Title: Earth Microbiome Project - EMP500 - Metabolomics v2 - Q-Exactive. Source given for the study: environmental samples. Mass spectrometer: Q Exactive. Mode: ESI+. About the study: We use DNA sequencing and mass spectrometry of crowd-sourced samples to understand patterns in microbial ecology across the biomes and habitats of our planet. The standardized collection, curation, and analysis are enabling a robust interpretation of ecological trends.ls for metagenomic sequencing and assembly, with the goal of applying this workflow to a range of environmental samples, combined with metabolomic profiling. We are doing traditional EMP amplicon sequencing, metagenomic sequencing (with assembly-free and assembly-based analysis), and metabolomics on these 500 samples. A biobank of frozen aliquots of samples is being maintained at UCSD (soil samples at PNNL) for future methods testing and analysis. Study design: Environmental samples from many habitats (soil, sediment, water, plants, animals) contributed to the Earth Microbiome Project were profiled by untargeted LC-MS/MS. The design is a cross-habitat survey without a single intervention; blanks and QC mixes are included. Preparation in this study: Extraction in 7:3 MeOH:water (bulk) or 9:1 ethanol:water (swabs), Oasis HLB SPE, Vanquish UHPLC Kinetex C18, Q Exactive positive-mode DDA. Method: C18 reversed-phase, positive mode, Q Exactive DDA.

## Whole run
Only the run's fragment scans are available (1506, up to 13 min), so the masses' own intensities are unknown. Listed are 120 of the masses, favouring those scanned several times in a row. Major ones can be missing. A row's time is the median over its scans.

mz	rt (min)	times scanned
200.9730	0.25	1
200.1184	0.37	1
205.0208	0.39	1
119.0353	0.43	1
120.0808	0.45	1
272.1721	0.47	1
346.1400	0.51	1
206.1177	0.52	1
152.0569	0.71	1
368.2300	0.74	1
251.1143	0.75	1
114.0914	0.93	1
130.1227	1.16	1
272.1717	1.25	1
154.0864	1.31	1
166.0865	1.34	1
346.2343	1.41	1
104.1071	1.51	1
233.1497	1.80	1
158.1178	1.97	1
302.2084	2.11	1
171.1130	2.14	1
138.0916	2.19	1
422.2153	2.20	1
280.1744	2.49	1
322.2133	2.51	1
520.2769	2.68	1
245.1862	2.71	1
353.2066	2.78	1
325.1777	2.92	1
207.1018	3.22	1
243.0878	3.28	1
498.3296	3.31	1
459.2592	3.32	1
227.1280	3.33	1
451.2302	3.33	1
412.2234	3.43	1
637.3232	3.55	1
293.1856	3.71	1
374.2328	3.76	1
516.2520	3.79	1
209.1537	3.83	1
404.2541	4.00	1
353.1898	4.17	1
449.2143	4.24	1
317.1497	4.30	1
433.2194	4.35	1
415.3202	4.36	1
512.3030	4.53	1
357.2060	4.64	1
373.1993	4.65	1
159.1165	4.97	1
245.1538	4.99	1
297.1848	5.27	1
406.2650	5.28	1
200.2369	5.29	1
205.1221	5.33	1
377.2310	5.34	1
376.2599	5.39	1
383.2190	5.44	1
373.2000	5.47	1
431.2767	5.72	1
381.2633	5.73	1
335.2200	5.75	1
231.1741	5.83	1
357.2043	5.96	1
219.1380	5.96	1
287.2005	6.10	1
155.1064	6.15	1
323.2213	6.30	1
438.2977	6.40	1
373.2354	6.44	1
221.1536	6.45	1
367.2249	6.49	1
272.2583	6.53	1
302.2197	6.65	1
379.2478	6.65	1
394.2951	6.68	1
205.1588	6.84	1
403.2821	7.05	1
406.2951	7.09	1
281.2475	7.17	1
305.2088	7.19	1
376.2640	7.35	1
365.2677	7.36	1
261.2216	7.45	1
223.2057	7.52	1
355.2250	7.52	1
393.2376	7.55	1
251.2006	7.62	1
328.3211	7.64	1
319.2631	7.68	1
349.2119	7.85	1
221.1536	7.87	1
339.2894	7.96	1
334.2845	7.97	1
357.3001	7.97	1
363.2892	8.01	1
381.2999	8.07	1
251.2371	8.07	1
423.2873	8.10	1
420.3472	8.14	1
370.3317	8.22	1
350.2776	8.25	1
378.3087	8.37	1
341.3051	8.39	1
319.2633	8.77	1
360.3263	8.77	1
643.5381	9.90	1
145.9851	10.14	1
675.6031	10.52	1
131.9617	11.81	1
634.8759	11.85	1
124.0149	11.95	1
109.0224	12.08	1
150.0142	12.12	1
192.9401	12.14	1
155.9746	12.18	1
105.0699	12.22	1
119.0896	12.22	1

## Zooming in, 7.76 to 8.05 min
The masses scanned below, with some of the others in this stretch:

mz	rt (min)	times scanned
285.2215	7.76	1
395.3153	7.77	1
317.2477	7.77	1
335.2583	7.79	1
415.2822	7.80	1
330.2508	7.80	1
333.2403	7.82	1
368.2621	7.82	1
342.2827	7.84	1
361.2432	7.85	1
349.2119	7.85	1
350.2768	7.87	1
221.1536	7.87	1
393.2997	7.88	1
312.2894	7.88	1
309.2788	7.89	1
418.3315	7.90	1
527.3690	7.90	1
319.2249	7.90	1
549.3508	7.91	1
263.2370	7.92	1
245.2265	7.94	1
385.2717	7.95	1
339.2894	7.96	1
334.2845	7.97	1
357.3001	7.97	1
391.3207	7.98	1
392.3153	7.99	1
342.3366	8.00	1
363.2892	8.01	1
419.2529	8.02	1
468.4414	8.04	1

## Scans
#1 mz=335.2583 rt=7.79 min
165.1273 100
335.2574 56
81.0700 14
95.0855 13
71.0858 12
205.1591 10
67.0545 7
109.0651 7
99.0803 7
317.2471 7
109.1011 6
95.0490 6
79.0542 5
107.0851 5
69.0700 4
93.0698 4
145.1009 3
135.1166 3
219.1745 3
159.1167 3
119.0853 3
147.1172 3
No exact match. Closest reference: FA 17:2;O ([M+H-H2O]+ 265.2162), shifted by +70.0419 (+C4H6O). 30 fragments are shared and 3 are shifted. That gives C21H35O3+. The formula is firmer than the structure.
Assigned peaks: 335.2574: precursor; 219.1745: C15H23O+; 205.1591: C14H21O+; 165.1273: C11H17O+; 159.1167: C12H15+; 147.1172: C11H15+; 145.1009: C11H13+; 135.1166: C10H15+; 119.0853: C9H11+; 109.1011: C8H13+; 109.0651: C7H9O+; 107.0851: C8H11+; 99.0803: C6H11O+; 95.0855: C7H11+; 93.0698: C7H9+; 81.0700: C6H9+; 79.0542: C6H7+; 71.0858: C5H11+; 69.0700: C5H9+; 67.0545: C5H7+

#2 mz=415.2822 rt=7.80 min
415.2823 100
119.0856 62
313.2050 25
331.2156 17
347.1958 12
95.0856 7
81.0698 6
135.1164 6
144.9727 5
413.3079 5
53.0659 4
Tentative composition C24H40NaO4+. (p = 0.50).
Assigned peaks: 415.2823: precursor; 135.1164: C10H15+; 119.0856: C9H11+; 95.0856: C7H11+; 81.0698: C6H9+

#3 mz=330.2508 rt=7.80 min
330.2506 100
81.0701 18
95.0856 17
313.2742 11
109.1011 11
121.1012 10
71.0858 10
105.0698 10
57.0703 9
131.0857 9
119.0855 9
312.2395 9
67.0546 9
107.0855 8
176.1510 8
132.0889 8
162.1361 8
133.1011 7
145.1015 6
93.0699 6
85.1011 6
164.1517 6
The ion is C22H33O2+. The selected precursor is its M+1 isotope peak. (p = 0.98)

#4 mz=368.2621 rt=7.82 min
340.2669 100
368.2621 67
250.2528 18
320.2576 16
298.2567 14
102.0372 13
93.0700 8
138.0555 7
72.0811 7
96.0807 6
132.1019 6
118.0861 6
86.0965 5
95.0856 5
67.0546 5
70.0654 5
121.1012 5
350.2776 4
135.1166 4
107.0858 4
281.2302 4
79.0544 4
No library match. Tentative formulas, best first: C21H38NO2S+, score 0.89. The first would be C21H37NO2S as [M+H]+. If C21H38NO2S+: fragment formulas: 340.2669 C20H38NOS+, 320.2576 C20H34NO2+, 298.2567 C18H36NS+, 250.2528 C17H32N+, 138.0555 C7H8NO2+, 135.1166 C10H15+, 132.1019 C6H14NO2+, 118.0861 C5H12NO2+, 102.0372 C4H8NS+, 96.0807 C6H10N+, 95.0856 C7H11+, 93.0700 C7H9+, 86.0965 C5H12N+, 72.0811 C4H10N+, 70.0654 C4H8N+, 67.0546 C5H7+. Losses from the precursor: CO to 340.2669, CH4S to 320.2576.

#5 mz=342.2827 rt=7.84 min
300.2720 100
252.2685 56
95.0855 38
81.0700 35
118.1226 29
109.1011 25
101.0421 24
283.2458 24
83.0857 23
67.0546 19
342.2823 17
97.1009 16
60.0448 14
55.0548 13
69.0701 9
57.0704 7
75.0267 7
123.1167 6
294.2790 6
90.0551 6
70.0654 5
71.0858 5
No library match. Tentative formulas, best first: C20H40NOS+, score 0.64. The first would be C20H39NOS as [M+H]+. If C20H40NOS+: fragment formulas: 300.2720 C18H38NS+, 294.2790 C19H36NO+, 283.2458 C18H35S+, 252.2685 C17H34N+, 123.1167 C9H15+, 118.1226 C6H16NO+, 109.1011 C8H13+, 101.0421 C5H9S+, 97.1009 C7H13+, 95.0855 C7H11+, 83.0857 C6H11+, 81.0700 C6H9+, 75.0267 C3H7S+, 71.0858 C5H11+, 70.0654 C4H8N+, 69.0701 C5H9+, 67.0546 C5H7+, 60.0448 C2H6NO+, 57.0704 C4H9+, 55.0548 C4H7+. Losses from the precursor: C2H2O to 300.2720.

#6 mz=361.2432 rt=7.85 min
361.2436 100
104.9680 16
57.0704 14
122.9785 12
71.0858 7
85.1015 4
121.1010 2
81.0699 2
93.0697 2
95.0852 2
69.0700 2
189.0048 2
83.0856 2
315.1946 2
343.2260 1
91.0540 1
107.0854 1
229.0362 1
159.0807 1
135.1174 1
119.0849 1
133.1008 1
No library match. Formula: undetermined. Fragments with one fitting formula: 135.1174 C10H15+, 119.0849 C9H11+, 107.0854 C8H11+, 95.0852 C7H11+, 93.0697 C7H9+, 91.0540 C7H7+, 85.1015 C6H13+, 83.0856 C6H11+, 81.0699 C6H9+, 71.0858 C5H11+, 69.0700 C5H9+, 57.0704 C4H9+.

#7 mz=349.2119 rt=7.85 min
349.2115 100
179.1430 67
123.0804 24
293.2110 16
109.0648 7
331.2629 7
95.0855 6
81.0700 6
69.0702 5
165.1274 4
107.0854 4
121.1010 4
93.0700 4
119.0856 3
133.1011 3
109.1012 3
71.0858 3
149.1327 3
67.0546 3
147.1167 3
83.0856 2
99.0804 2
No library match. Formula: undetermined. Fragments with one fitting formula: 165.1274 C11H17O+, 123.0804 C8H11O+, 119.0856 C9H11+, 109.0648 C7H9O+, 107.0854 C8H11+, 95.0855 C7H11+, 93.0700 C7H9+, 81.0700 C6H9+, 69.0702 C5H9+.

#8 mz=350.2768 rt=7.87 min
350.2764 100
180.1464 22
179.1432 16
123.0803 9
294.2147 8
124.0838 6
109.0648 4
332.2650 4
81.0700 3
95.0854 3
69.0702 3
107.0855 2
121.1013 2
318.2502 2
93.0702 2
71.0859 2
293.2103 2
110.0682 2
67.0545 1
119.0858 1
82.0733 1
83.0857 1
The ion is C22H37O3+. The selected precursor is its M+1 isotope peak.

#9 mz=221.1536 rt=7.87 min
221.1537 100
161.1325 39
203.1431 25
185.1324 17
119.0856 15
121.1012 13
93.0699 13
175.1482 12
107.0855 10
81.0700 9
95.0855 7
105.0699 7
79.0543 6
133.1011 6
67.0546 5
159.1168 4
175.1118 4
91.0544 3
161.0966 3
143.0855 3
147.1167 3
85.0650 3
The ion is C14H21O2+. (p = 1.00).
Assigned peaks: 221.1537: precursor; 203.1431: C14H19O+ loss of H2O; 185.1324: C14H17+ loss of 2 H2O; 175.1482: C13H19+ loss of CH2O2; 175.1118: C12H15O+ loss of C2H6O; 161.1325: C12H17+ loss of C2H4O2; 161.0966: C11H13O+ loss of C3H8O; 159.1168: C12H15+ loss of C2H6O2; 147.1167: C11H15+ loss of C3H6O2; 143.0855: C11H11+; 119.0856: C9H11+; 107.0855: C8H11+; 105.0699: C8H9+; 95.0855: C7H11+; 93.0699: C7H9+; 91.0544: C7H7+; 85.0650: C5H9O+; 81.0700: C6H9+; 79.0543: C6H7+; 67.0546: C5H7+

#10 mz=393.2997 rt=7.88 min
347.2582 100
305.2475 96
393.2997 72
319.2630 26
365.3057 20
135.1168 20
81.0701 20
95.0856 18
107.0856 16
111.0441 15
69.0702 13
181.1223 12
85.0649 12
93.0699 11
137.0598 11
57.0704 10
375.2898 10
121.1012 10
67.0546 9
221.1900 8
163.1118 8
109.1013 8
The ion is C24H41O4+. (p = 0.92).
Assigned peaks: 393.2997: precursor; 375.2898: C24H39O3+ loss of H2O; 365.3057: C23H41O3+ loss of CO; 347.2582: C22H35O3+ loss of C2H6O; 319.2630: C21H35O2+ loss of C3H6O2; 305.2475: C20H33O2+ loss of C4H8O2; 221.1900: C15H25O+; 181.1223: C11H17O2+; 163.1118: C11H15O+; 137.0598: C8H9O2+; 135.1168: C10H15+; 111.0441: C6H7O2+; 109.1013: C8H13+; 107.0856: C8H11+; 95.0856: C7H11+; 93.0699: C7H9+; 85.0649: C5H9O+; 81.0701: C6H9+; 69.0702: C5H9+; 67.0546: C5H7+; 57.0704: C4H9+

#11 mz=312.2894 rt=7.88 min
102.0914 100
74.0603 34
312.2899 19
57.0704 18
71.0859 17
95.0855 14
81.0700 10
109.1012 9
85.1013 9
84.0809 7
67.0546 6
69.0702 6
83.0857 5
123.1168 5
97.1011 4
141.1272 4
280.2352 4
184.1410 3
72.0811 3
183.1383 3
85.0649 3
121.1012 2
The ion is C19H38NO2+. (p = 0.96).
Assigned peaks: 312.2899: precursor; 141.1272: C9H17O+; 123.1168: C9H15+; 109.1012: C8H13+; 102.0914: C5H12NO+; 97.1011: C7H13+; 95.0855: C7H11+; 85.1013: C6H13+; 84.0809: C5H10N+; 83.0857: C6H11+; 81.0700: C6H9+; 74.0603: C3H8NO+; 71.0859: C5H11+; 69.0702: C5H9+; 67.0546: C5H7+; 57.0704: C4H9+

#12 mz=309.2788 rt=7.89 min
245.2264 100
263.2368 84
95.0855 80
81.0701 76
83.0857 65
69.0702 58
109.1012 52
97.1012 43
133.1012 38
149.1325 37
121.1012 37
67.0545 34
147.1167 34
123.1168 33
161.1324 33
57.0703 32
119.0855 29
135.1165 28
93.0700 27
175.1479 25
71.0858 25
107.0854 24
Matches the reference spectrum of FA 18:2 ethyl ester: C20H36O2, ion [M+H]+. Class: fatty acid ester.
Assigned peaks: 263.2368: C18H31O+ loss of C2H6O; 245.2264: C18H29+; 161.1324: C12H17+; 149.1325: C11H17+; 147.1167: C11H15+; 135.1165: C10H15+; 123.1168: C9H15+; 119.0855: C9H11+; 109.1012: C8H13+; 107.0854: C8H11+; 97.1012: C7H13+; 95.0855: C7H11+; 93.0700: C7H9+; 83.0857: C6H11+; 81.0701: C6H9+

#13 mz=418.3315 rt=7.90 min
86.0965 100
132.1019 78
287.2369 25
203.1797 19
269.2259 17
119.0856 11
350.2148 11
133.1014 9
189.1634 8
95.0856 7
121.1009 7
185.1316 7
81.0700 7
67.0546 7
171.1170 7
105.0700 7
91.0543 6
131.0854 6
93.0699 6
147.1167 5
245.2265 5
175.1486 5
C26H44NO3+; most likely C26H43NO3 as [M+H]+. No structure assigned. (p = 0.96). Likely class: Carboxylic acids and derivatives.
Assigned peaks: 287.2369: C20H31O+; 269.2259: C20H29+; 245.2265: C18H29+; 203.1797: C15H23+; 189.1634: C14H21+; 185.1316: C14H17+; 175.1486: C13H19+; 171.1170: C13H15+; 147.1167: C11H15+; 132.1019: C6H14NO2+; 131.0854: C10H11+; 119.0856: C9H11+; 105.0700: C8H9+; 95.0856: C7H11+; 93.0699: C7H9+; 91.0543: C7H7+; 86.0965: C5H12N+; 81.0700: C6H9+; 67.0546: C5H7+

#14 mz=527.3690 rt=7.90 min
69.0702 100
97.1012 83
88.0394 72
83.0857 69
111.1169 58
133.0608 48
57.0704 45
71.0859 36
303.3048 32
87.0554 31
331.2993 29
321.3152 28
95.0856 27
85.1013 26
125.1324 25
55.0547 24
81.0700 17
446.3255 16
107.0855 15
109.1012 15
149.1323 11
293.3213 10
Formula only (level 4): ion C28H51N2O7+; adduct uncertain.
Assigned peaks: 446.3255: C27H44NO4+; 331.2993: C23H39O+; 321.3152: C22H41O+; 303.3048: C22H39+; 293.3213: C21H41+; 149.1323: C11H17+; 133.0608: C4H9N2O3+; 125.1324: C9H17+; 111.1169: C8H15+; 109.1012: C8H13+; 107.0855: C8H11+; 97.1012: C7H13+; 95.0856: C7H11+; 88.0394: C3H6NO2+; 87.0554: C3H7N2O+; 85.1013: C6H13+; 83.0857: C6H11+; 81.0700: C6H9+; 71.0859: C5H11+; 69.0702: C5H9+; 57.0704: C4H9+; 55.0547: C4H7+

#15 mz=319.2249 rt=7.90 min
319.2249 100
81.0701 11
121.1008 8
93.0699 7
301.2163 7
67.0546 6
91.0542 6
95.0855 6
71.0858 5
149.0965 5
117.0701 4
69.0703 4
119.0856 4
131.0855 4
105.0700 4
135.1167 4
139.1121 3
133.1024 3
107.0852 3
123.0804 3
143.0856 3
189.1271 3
Tentative composition C18H32NaO3+. This ion alone may not settle the call. (p = 0.76).
Assigned peaks: 319.2249: precursor; 149.0965: C10H13O+; 143.0856: C11H11+; 139.1121: C9H15O+; 135.1167: C10H15+; 131.0855: C10H11+; 123.0804: C8H11O+; 119.0856: C9H11+; 117.0701: C9H9+; 107.0852: C8H11+; 105.0700: C8H9+; 95.0855: C7H11+; 93.0699: C7H9+; 91.0542: C7H7+; 81.0701: C6H9+; 71.0858: C5H11+; 69.0703: C5H9+; 67.0546: C5H7+

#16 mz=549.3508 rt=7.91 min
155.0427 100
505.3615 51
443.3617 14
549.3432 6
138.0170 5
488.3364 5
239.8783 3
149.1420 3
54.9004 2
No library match. Tentative formulas, best first: C28H50N2NaO7+, score 0.09. Losses from the precursor: CO2 to 505.3615.

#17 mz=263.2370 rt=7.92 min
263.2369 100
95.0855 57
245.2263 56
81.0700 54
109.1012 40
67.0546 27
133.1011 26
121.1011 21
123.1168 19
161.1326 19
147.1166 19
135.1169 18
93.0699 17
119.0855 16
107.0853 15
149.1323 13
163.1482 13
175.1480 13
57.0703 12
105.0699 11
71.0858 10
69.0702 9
The ion is C18H31O+. (p = 1.00).
Assigned peaks: 263.2369: precursor; 245.2263: C18H29+ loss of H2O; 175.1480: C13H19+ loss of C5H12O; 163.1482: C12H19+; 161.1326: C12H17+; 149.1323: C11H17+; 147.1166: C11H15+; 135.1169: C10H15+; 123.1168: C9H15+; 119.0855: C9H11+; 109.1012: C8H13+; 107.0853: C8H11+; 105.0699: C8H9+; 95.0855: C7H11+; 93.0699: C7H9+; 81.0700: C6H9+; 71.0858: C5H11+; 69.0702: C5H9+; 67.0546: C5H7+; 57.0703: C4H9+

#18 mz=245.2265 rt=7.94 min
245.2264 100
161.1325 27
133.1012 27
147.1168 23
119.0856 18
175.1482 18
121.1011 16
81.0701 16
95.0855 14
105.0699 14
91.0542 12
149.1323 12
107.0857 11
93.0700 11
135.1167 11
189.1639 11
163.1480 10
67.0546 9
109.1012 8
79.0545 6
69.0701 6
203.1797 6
The ion is C18H29+. (p = 1.00).
Assigned peaks: 245.2264: precursor; 203.1797: C15H23+ loss of C3H6; 189.1639: C14H21+ loss of C4H8; 175.1482: C13H19+ loss of C5H10; 163.1480: C12H19+ loss of C6H10; 161.1325: C12H17+ loss of C6H12; 149.1323: C11H17+ loss of C7H12; 147.1168: C11H15+ loss of C7H14; 135.1167: C10H15+; 119.0856: C9H11+; 109.1012: C8H13+; 107.0857: C8H11+; 105.0699: C8H9+; 95.0855: C7H11+; 93.0700: C7H9+; 91.0542: C7H7+; 81.0701: C6H9+; 79.0545: C6H7+; 69.0701: C5H9+; 67.0546: C5H7+

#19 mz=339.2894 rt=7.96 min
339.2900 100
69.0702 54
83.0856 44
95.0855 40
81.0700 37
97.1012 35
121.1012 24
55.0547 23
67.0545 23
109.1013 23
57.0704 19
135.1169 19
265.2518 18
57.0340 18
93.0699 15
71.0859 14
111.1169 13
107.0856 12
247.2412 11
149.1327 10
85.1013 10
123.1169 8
The ion is C21H39O3+. (p = 1.00).
Assigned peaks: 339.2900: precursor; 265.2518: C18H33O+ loss of C3H6O2; 247.2412: C18H31+ loss of C3H8O3; 149.1327: C11H17+; 135.1169: C10H15+; 123.1169: C9H15+; 111.1169: C8H15+; 109.1013: C8H13+; 107.0856: C8H11+; 97.1012: C7H13+; 95.0855: C7H11+; 93.0699: C7H9+; 85.1013: C6H13+; 83.0856: C6H11+; 81.0700: C6H9+; 71.0859: C5H11+; 69.0702: C5H9+; 67.0545: C5H7+; 57.0704: C4H9+; 57.0340: C3H5O+; 55.0547: C4H7+

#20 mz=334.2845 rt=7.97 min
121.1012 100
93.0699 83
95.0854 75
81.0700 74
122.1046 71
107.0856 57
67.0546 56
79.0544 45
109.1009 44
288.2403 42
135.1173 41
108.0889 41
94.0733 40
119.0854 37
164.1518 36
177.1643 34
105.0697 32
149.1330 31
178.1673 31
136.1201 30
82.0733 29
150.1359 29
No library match. Tentative formulas, best first: C20H36N3O+, score 0.10. Fragments with one fitting formula: 149.1330 C11H17+, 135.1173 C10H15+, 119.0854 C9H11+, 109.1009 C8H13+, 107.0856 C8H11+, 105.0697 C8H9+, 95.0854 C7H11+, 93.0699 C7H9+, 81.0700 C6H9+, 79.0544 C6H7+, 67.0546 C5H7+.

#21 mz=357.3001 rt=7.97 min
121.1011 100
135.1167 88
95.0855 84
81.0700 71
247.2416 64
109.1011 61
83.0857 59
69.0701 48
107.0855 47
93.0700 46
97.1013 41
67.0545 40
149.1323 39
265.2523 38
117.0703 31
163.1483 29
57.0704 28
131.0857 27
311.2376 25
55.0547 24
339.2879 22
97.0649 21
[M+H]+ of MG 18:1, C21H40O4. (p = 0.94).
Assigned peaks: 339.2879: C21H39O3+ loss of H2O; 265.2523: C18H33O+ loss of C3H8O3; 247.2416: C18H31+; 163.1483: C12H19+; 149.1323: C11H17+; 135.1167: C10H15+; 131.0857: C10H11+; 117.0703: C9H9+; 109.1011: C8H13+; 107.0855: C8H11+; 97.1013: C7H13+; 97.0649: C6H9O+; 95.0855: C7H11+; 93.0700: C7H9+; 83.0857: C6H11+; 81.0700: C6H9+; 69.0701: C5H9+; 67.0545: C5H7+; 57.0704: C4H9+; 55.0547: C4H7+

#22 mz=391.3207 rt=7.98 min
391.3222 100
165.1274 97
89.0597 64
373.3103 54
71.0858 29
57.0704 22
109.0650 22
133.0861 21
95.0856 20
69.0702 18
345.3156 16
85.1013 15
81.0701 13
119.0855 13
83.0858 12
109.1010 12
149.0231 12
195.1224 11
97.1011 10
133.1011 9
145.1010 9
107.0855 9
Tentative composition C25H43O3+. (p = 0.77).
Assigned peaks: 391.3222: precursor; 373.3103: C25H41O2+ loss of H2O; 345.3156: C24H41O+ loss of CH2O2; 165.1274: C11H17O+; 145.1010: C11H13+; 119.0855: C9H11+; 109.1010: C8H13+; 109.0650: C7H9O+; 107.0855: C8H11+; 97.1011: C7H13+; 95.0856: C7H11+; 85.1013: C6H13+; 83.0858: C6H11+; 81.0701: C6H9+; 71.0858: C5H11+; 69.0702: C5H9+; 57.0704: C4H9+

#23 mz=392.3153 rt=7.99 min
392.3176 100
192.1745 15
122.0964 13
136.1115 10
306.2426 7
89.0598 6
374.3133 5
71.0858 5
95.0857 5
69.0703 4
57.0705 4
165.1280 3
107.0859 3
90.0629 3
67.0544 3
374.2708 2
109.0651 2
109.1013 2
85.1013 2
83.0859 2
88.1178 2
The ion is C24H42NO3+. (p = 0.96).
Assigned peaks: 392.3176: precursor; 306.2426: C19H32NO2+ loss of C5H10O; 192.1745: C13H22N+; 165.1280: C11H17O+; 136.1115: C9H14N+; 122.0964: C8H12N+; 109.1013: C8H13+; 109.0651: C7H9O+; 107.0859: C8H11+; 95.0857: C7H11+; 85.1013: C6H13+; 83.0859: C6H11+; 71.0858: C5H11+; 69.0703: C5H9+; 67.0544: C5H7+; 57.0705: C4H9+

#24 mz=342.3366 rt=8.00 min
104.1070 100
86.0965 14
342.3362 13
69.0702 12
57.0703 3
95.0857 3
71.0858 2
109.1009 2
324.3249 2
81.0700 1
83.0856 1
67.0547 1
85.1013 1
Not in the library, but it fragments like Palmitoylethanolamide (CCCCCCCCCCCCCCCC(=O)NCCO) offset by +42.0470 = +C3H6. (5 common, 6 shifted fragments) Ion C21H44NO2+, neutral C21H43NO2. Suggests C3H6 more (longer chain). The link is tentative.
Assigned peaks: 342.3362: precursor; 324.3249: C21H42NO+ loss of H2O; 109.1009: C8H13+; 104.1070: C5H14NO+; 95.0857: C7H11+; 86.0965: C5H12N+; 85.1013: C6H13+; 83.0856: C6H11+; 81.0700: C6H9+; 71.0858: C5H11+; 69.0702: C5H9+; 67.0547: C5H7+; 57.0703: C4H9+

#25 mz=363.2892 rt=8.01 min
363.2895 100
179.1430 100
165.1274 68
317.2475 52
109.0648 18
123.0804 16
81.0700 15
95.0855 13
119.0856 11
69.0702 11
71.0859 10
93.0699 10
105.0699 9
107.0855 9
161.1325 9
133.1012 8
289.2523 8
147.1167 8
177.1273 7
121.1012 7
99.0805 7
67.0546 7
The ion is C23H39O3+. (p = 0.92).
Assigned peaks: 363.2895: precursor; 317.2475: C21H33O2+ loss of C2H6O; 289.2523: C20H33O+ loss of C3H6O2; 179.1430: C12H19O+; 177.1273: C12H17O+; 165.1274: C11H17O+; 161.1325: C12H17+; 147.1167: C11H15+; 123.0804: C8H11O+; 119.0856: C9H11+; 109.0648: C7H9O+; 107.0855: C8H11+; 105.0699: C8H9+; 99.0805: C6H11O+; 95.0855: C7H11+; 93.0699: C7H9+; 81.0700: C6H9+; 71.0859: C5H11+; 69.0702: C5H9+; 67.0546: C5H7+

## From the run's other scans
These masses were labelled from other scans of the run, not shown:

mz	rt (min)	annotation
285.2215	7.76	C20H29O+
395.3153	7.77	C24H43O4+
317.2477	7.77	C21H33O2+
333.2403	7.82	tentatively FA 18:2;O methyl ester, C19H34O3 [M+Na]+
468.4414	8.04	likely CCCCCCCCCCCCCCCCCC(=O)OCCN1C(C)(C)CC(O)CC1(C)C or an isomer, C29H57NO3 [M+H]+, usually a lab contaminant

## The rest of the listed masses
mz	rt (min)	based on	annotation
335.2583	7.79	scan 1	C21H35O3+
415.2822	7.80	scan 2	tentatively C24H40NaO4+
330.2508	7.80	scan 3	perhaps an isotope peak of C22H33O2+
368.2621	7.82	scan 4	unlabelled
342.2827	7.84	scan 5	unlabelled
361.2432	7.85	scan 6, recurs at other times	unlabelled (perhaps background, or a peak's tail)
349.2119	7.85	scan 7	unlabelled
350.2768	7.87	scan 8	perhaps an isotope peak of C22H37O3+
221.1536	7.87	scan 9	C14H21O2+
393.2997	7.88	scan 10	C24H41O4+
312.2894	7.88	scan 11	C19H38NO2+
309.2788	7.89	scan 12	putatively FA 18:2 ethyl ester, C20H36O2 [M+H]+
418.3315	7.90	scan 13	probably C26H43NO3 [M+H]+
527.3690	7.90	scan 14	C28H51N2O7+
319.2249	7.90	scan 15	tentatively C18H32NaO3+
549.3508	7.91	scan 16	unlabelled
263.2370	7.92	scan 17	C18H31O+
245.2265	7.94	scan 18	C18H29+
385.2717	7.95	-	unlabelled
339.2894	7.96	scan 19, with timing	probably [M+H-H2O]+ of the molecule that gives 357.3001 (MG 18:1)
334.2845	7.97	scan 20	unlabelled
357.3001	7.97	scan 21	MG 18:1, C21H40O4 [M+H]+
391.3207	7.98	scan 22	tentatively C25H43O3+
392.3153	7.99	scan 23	C24H42NO3+
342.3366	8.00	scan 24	C21H44NO2+
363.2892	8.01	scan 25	C23H39O3+
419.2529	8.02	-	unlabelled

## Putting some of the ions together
- At 7.97 min, 2 masses probably come from one molecule, MG 18:1 (C21H40O4): 357.3001 [M+H]+ and 339.2894 [M+H-H2O]+.